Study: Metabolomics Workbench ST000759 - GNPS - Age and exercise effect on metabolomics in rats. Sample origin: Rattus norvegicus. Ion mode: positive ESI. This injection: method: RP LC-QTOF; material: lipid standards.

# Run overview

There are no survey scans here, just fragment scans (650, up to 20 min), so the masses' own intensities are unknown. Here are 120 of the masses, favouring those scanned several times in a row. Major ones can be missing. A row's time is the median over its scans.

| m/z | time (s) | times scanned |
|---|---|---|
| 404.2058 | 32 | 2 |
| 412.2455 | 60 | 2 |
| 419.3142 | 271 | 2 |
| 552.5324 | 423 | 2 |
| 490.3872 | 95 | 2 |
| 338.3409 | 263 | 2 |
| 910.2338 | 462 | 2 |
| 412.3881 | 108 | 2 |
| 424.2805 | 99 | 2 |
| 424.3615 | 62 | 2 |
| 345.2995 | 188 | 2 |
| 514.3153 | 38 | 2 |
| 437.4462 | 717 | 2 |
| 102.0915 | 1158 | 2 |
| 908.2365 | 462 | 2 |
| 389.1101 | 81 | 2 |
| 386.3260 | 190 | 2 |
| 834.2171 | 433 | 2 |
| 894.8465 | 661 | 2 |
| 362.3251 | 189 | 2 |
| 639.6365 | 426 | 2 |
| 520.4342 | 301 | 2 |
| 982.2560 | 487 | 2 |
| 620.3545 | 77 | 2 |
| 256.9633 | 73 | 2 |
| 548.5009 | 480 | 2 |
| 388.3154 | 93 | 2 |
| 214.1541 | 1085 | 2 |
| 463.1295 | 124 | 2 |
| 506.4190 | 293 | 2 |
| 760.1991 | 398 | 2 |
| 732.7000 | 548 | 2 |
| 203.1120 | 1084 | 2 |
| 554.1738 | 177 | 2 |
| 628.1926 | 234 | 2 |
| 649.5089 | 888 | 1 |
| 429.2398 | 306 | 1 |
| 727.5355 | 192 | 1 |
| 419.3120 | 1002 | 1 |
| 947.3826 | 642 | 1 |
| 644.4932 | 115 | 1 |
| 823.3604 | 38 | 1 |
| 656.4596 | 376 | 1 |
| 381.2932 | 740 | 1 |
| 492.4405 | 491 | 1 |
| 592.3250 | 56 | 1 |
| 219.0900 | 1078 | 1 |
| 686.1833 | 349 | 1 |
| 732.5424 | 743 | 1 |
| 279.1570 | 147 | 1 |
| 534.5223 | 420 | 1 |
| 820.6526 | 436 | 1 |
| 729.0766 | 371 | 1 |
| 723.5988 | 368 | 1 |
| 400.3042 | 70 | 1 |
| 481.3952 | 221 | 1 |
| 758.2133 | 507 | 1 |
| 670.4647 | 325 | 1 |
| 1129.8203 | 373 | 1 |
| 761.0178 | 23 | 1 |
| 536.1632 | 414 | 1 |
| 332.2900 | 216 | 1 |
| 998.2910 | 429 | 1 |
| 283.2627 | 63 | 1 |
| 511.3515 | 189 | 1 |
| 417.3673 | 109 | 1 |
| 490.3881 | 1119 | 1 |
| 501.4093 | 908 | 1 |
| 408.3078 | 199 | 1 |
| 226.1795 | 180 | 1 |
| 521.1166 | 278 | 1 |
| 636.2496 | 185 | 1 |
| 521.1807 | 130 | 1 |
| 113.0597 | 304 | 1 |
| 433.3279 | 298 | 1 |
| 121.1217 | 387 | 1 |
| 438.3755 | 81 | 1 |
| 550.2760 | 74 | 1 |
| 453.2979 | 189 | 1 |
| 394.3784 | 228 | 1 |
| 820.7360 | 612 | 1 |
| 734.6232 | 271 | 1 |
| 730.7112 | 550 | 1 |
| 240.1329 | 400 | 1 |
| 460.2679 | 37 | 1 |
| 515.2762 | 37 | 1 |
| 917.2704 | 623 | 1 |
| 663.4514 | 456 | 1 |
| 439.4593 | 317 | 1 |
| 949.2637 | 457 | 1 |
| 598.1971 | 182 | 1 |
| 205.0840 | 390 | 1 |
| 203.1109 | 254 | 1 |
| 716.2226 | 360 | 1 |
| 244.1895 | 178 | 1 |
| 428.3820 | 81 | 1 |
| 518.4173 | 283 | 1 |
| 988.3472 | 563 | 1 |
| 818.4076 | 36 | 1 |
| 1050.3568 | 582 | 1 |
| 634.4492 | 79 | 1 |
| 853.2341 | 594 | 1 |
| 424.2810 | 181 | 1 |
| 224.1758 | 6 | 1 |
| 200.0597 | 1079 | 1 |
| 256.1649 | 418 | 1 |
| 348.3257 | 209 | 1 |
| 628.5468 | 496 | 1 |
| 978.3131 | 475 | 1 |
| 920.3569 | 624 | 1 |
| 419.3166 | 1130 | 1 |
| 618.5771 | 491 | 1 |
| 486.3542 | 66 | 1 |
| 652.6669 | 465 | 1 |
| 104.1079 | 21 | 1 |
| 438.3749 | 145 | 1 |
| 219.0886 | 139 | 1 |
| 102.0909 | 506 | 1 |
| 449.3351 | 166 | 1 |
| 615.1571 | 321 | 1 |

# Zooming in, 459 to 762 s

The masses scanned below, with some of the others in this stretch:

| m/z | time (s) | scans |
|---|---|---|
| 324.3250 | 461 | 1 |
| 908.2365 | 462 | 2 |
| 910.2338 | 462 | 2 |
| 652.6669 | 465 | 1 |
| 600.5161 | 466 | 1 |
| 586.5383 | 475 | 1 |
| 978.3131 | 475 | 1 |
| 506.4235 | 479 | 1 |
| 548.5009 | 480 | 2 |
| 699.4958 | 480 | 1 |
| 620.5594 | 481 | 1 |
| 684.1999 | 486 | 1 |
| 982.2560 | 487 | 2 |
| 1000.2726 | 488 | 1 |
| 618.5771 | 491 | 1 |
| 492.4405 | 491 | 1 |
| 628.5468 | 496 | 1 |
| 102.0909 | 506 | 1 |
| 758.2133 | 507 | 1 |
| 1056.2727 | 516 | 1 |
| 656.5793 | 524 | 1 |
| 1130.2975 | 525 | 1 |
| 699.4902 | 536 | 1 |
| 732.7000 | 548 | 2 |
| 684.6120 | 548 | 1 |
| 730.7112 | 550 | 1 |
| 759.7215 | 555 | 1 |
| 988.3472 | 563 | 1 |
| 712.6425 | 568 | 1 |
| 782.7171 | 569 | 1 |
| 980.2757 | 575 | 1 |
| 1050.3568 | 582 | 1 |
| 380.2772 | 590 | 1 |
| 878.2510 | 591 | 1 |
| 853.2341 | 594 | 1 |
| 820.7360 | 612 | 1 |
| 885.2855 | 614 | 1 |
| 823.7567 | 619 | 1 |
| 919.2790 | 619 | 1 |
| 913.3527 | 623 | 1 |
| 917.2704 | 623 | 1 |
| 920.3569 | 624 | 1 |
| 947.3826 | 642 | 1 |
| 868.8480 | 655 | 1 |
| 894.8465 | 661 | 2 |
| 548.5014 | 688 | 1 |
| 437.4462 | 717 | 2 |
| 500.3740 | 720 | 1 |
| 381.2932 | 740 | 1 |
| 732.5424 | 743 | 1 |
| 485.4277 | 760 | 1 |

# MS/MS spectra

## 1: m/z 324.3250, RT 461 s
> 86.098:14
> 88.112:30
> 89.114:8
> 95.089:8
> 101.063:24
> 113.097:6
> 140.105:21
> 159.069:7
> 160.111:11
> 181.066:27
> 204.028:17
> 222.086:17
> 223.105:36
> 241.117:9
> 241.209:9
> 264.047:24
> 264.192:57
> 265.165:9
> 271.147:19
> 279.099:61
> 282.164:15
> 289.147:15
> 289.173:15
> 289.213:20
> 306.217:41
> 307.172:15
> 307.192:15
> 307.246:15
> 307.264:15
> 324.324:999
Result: Low-mass fragments fit 113.097 C7H13O+, 88.112 C5H14N+.

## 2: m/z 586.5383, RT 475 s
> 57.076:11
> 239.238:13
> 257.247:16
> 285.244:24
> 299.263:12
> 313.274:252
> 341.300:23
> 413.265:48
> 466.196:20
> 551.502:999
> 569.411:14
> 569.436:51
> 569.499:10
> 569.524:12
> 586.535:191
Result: The fragments point to diacylglycerol: DG 16:0_16:0, C35H68O5, [M+NH4]+.
Assigned peaks:
  313.274 C19H37O3+
  551.502 C35H67O4+ loss of H2O + NH3
  586.535 C35H72NO5+ precursor

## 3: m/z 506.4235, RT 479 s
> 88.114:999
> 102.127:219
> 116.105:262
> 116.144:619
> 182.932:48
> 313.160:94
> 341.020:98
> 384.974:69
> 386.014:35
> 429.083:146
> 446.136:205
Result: Low-mass fragments fit 116.144 C7H18N+, 102.127 C6H16N+.

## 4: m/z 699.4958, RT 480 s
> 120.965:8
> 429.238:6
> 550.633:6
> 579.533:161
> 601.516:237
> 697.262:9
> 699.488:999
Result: C37H73NaO8P+; most likely C37H73O8P as [M+Na]+. No structure assigned.
Assigned peaks:
  579.533 C35H72NaO4+
  601.516 C37H70NaO4+ loss of H3PO4
  699.488 C37H73NaO8P+ precursor

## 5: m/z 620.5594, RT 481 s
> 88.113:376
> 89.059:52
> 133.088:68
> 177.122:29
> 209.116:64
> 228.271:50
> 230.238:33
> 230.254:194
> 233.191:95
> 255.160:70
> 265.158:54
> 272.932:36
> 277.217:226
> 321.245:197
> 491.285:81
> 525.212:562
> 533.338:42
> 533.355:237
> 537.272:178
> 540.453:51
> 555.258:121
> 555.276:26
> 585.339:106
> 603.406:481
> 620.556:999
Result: Best ion formula, uncertain: C39H74NO4+. This ion alone may not settle the call.

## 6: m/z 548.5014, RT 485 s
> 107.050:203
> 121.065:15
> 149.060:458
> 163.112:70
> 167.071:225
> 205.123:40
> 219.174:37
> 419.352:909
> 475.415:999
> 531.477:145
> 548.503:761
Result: Composition C35H66NO3+; not identified further.
Assigned peaks:
  107.050 C7H7O+
  149.060 C9H9O2+
  163.112 C11H15O+
  167.071 C9H11O3+
  419.352 C27H47O3+
  475.415 C31H55O3+ loss of C4H11N
  531.477 C35H63O3+ loss of NH3
  548.503 C35H66NO3+ precursor

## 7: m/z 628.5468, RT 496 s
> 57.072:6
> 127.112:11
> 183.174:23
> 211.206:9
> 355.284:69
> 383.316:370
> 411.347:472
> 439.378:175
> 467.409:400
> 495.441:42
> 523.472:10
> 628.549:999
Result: triacylglycerol; TG 34:0; C37H70O6; [M+NH4]+.
Assigned peaks:
  183.174 C12H23O+
  355.284 C21H39O4+
  383.316 C23H43O4+
  411.347 C25H47O4+
  439.378 C27H51O4+
  467.409 C29H55O4+
  495.441 C31H59O4+
  628.549 C37H74NO6+ precursor

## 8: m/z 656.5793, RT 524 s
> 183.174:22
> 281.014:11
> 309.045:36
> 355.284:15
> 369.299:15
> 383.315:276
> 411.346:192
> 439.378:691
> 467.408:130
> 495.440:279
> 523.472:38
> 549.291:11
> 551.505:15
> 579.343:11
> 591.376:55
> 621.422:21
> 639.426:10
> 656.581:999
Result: Level 3: TG 36:0 | C39H74O6 | [M+NH4]+. Only the total of carbons and double bonds is known.
Assigned peaks:
  383.315 C23H43O4+
  411.346 C25H47O4+
  439.378 C27H51O4+
  467.408 C29H55O4+
  495.440 C31H59O4+
  523.472 C33H63O4+
  656.581 C39H78NO6+ precursor

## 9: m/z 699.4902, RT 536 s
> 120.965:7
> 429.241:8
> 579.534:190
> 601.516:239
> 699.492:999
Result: C37H73NaO8P+; most likely C37H73O8P as [M+Na]+. No structure assigned.
Assigned peaks:
  579.534 C35H72NaO4+
  601.516 C37H70NaO4+ loss of H3PO4
  699.492 C37H73NaO8P+ precursor

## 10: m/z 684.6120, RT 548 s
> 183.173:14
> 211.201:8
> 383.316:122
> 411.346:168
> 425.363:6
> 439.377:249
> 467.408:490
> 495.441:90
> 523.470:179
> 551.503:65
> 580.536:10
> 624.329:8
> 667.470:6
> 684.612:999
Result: triacylglycerol; TG 38:0; C41H78O6; [M+NH4]+. Only the total of carbons and double bonds is known.
Assigned peaks:
  383.316 C23H43O4+
  411.346 C25H47O4+
  439.377 C27H51O4+
  467.408 C29H55O4+
  495.441 C31H59O4+
  523.470 C33H63O4+
  551.503 C35H67O4+
  684.612 C41H82NO6+ precursor

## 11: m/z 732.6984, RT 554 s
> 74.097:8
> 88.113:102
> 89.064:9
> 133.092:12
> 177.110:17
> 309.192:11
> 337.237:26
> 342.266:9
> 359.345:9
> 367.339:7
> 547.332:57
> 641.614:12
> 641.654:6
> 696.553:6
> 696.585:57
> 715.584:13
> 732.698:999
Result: Low-mass fragments fit 88.113 C5H14N+, 74.097 C4H12N+.

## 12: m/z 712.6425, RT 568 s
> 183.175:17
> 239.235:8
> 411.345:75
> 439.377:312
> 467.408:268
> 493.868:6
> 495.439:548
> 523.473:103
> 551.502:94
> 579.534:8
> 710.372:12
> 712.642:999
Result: Level 3: TG 40:0 | C43H82O6 | [M+NH4]+. Only the total of carbons and double bonds is known.
Assigned peaks:
  411.345 C25H47O4+
  439.377 C27H51O4+
  467.408 C29H55O4+
  495.439 C31H59O4+
  523.473 C33H63O4+
  551.502 C35H67O4+
  712.642 C43H86NO6+ precursor

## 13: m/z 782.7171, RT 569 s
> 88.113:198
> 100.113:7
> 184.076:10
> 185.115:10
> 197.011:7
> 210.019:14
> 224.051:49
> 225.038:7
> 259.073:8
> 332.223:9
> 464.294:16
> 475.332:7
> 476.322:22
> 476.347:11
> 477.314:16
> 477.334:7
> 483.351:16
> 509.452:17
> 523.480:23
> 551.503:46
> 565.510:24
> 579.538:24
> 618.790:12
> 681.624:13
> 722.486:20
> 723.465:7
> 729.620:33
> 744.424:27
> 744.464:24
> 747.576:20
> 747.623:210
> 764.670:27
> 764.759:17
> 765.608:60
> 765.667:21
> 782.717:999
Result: Best ion formula, uncertain: C48H96NO6+.

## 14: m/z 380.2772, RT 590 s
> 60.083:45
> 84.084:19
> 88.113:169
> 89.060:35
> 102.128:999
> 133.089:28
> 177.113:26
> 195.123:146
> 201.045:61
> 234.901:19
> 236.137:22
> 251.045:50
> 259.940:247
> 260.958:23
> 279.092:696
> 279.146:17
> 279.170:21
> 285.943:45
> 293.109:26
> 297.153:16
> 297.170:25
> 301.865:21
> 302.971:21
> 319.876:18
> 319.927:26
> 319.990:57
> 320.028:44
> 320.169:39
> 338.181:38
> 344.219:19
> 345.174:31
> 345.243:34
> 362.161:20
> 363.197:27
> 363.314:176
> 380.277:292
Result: Low-mass fragments fit 102.128 C6H16N+, 88.113 C5H14N+.

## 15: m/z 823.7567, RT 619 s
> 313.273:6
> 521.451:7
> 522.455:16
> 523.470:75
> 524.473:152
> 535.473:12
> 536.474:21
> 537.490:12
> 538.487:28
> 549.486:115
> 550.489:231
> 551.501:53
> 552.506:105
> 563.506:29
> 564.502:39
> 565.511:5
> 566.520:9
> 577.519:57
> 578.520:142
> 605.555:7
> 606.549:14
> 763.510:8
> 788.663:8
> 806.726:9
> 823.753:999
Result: Best ion formula, uncertain: C51H100NO6+. What was isolated is the M+1 isotope of that ion.

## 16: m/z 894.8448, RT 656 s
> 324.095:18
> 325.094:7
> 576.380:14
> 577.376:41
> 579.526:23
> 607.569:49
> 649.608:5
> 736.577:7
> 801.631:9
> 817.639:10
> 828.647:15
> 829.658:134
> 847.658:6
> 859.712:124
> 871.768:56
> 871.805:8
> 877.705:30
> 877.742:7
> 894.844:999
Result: Composition C56H112NO6+; not identified further.

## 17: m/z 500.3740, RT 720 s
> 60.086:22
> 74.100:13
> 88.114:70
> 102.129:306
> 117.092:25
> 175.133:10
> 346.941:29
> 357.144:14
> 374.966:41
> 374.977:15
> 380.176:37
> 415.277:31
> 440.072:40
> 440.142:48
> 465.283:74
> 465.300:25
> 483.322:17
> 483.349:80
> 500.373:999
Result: Formula candidates: C31H50NO4+ 0.15. Precursor loses NH3 to 483.349. Low-mass fragments fit 117.092 C6H13O2+, 102.129 C6H16N+.

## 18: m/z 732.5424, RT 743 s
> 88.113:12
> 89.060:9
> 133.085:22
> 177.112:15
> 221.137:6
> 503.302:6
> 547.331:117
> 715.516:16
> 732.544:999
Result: [M+NH4]+ of C36H74O13; a weak lead is CCCCCCCCCCCCOCCOCCOCCOCCOCCOCCOCCOCCOCCOCCOCCOCCO or something close to it.
Ranked candidates for C36H74O13 [M+NH4]+:
  CCCCCCCCCCCCOCCOCCOCCOCCOCCOCCOCCOCCOCCOCCOCCOCCO: 0.19
  CCCCCCCCCCC(C)OCCOCCOCCOCCOCCOCCOCCOCCOCCOCCOCCOCCO (in silico): 0.04
  something else: 0.77
Assigned peaks:
  89.060 C4H9O2+
  133.085 C6H13O3+
  177.112 C8H17O4+
  221.137 C10H21O5+
  503.302 C22H47O12+
  547.331 C24H51O13+
  715.516 C36H75O13+ loss of NH3
  732.544 C36H78NO13+ precursor

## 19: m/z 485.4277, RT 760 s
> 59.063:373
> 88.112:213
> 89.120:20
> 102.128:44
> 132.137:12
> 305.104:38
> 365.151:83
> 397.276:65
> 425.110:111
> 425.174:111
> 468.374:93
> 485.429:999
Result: Low-mass fragments fit 102.128 C6H16N+, 88.112 C5H14N+.

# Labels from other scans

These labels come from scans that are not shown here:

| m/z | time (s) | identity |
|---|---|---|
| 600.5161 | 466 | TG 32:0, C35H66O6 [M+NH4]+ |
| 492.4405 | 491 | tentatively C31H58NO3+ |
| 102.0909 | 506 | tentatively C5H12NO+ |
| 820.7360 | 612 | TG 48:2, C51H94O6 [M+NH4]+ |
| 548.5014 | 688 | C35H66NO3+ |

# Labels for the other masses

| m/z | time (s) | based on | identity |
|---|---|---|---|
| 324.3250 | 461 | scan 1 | unknown |
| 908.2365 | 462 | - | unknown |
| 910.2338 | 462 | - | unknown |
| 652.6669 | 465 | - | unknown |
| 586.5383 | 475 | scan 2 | DG 16:0_16:0, C35H68O5 [M+NH4]+ |
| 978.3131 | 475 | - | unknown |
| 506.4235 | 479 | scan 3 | unknown |
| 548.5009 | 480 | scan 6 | C35H66NO3+ |
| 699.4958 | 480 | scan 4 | probably C37H73O8P [M+Na]+ |
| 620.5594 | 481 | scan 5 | tentatively C39H74NO4+ |
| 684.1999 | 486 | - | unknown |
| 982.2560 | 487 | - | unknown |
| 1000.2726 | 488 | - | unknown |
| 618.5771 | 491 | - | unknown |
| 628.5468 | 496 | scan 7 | TG 34:0, C37H70O6 [M+NH4]+ |
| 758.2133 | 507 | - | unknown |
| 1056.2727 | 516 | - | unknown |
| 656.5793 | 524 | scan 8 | TG 36:0, C39H74O6 [M+NH4]+ |
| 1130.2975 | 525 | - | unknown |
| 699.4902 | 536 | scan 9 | probably C37H73O8P [M+Na]+ |
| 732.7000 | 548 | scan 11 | unknown |
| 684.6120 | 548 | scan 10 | TG 38:0, C41H78O6 [M+NH4]+ |
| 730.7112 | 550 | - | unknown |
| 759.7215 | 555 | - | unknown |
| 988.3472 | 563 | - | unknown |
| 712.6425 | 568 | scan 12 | TG 40:0, C43H82O6 [M+NH4]+ |
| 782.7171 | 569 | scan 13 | tentatively C48H96NO6+ |
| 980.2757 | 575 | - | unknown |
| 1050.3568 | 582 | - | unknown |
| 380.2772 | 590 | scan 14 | unknown |
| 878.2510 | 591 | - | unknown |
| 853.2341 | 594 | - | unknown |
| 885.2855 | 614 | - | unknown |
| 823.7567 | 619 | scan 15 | perhaps an isotope peak of C51H100NO6+ |
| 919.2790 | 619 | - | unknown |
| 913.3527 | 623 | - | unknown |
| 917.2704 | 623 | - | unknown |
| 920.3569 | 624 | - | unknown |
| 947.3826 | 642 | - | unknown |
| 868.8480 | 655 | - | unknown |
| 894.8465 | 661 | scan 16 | probably C56H112NO6+ |
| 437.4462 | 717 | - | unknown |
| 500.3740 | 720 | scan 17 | unknown |
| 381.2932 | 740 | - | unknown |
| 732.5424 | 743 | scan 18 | tentatively CCCCCCCCCCCCOCCOCCOCCOCCOCCOCCOCCOCCOCCOCCOCCOCCO or an isomer, C36H74O13 [M+NH4]+, usually a lab contaminant |
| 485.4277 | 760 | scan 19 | unknown |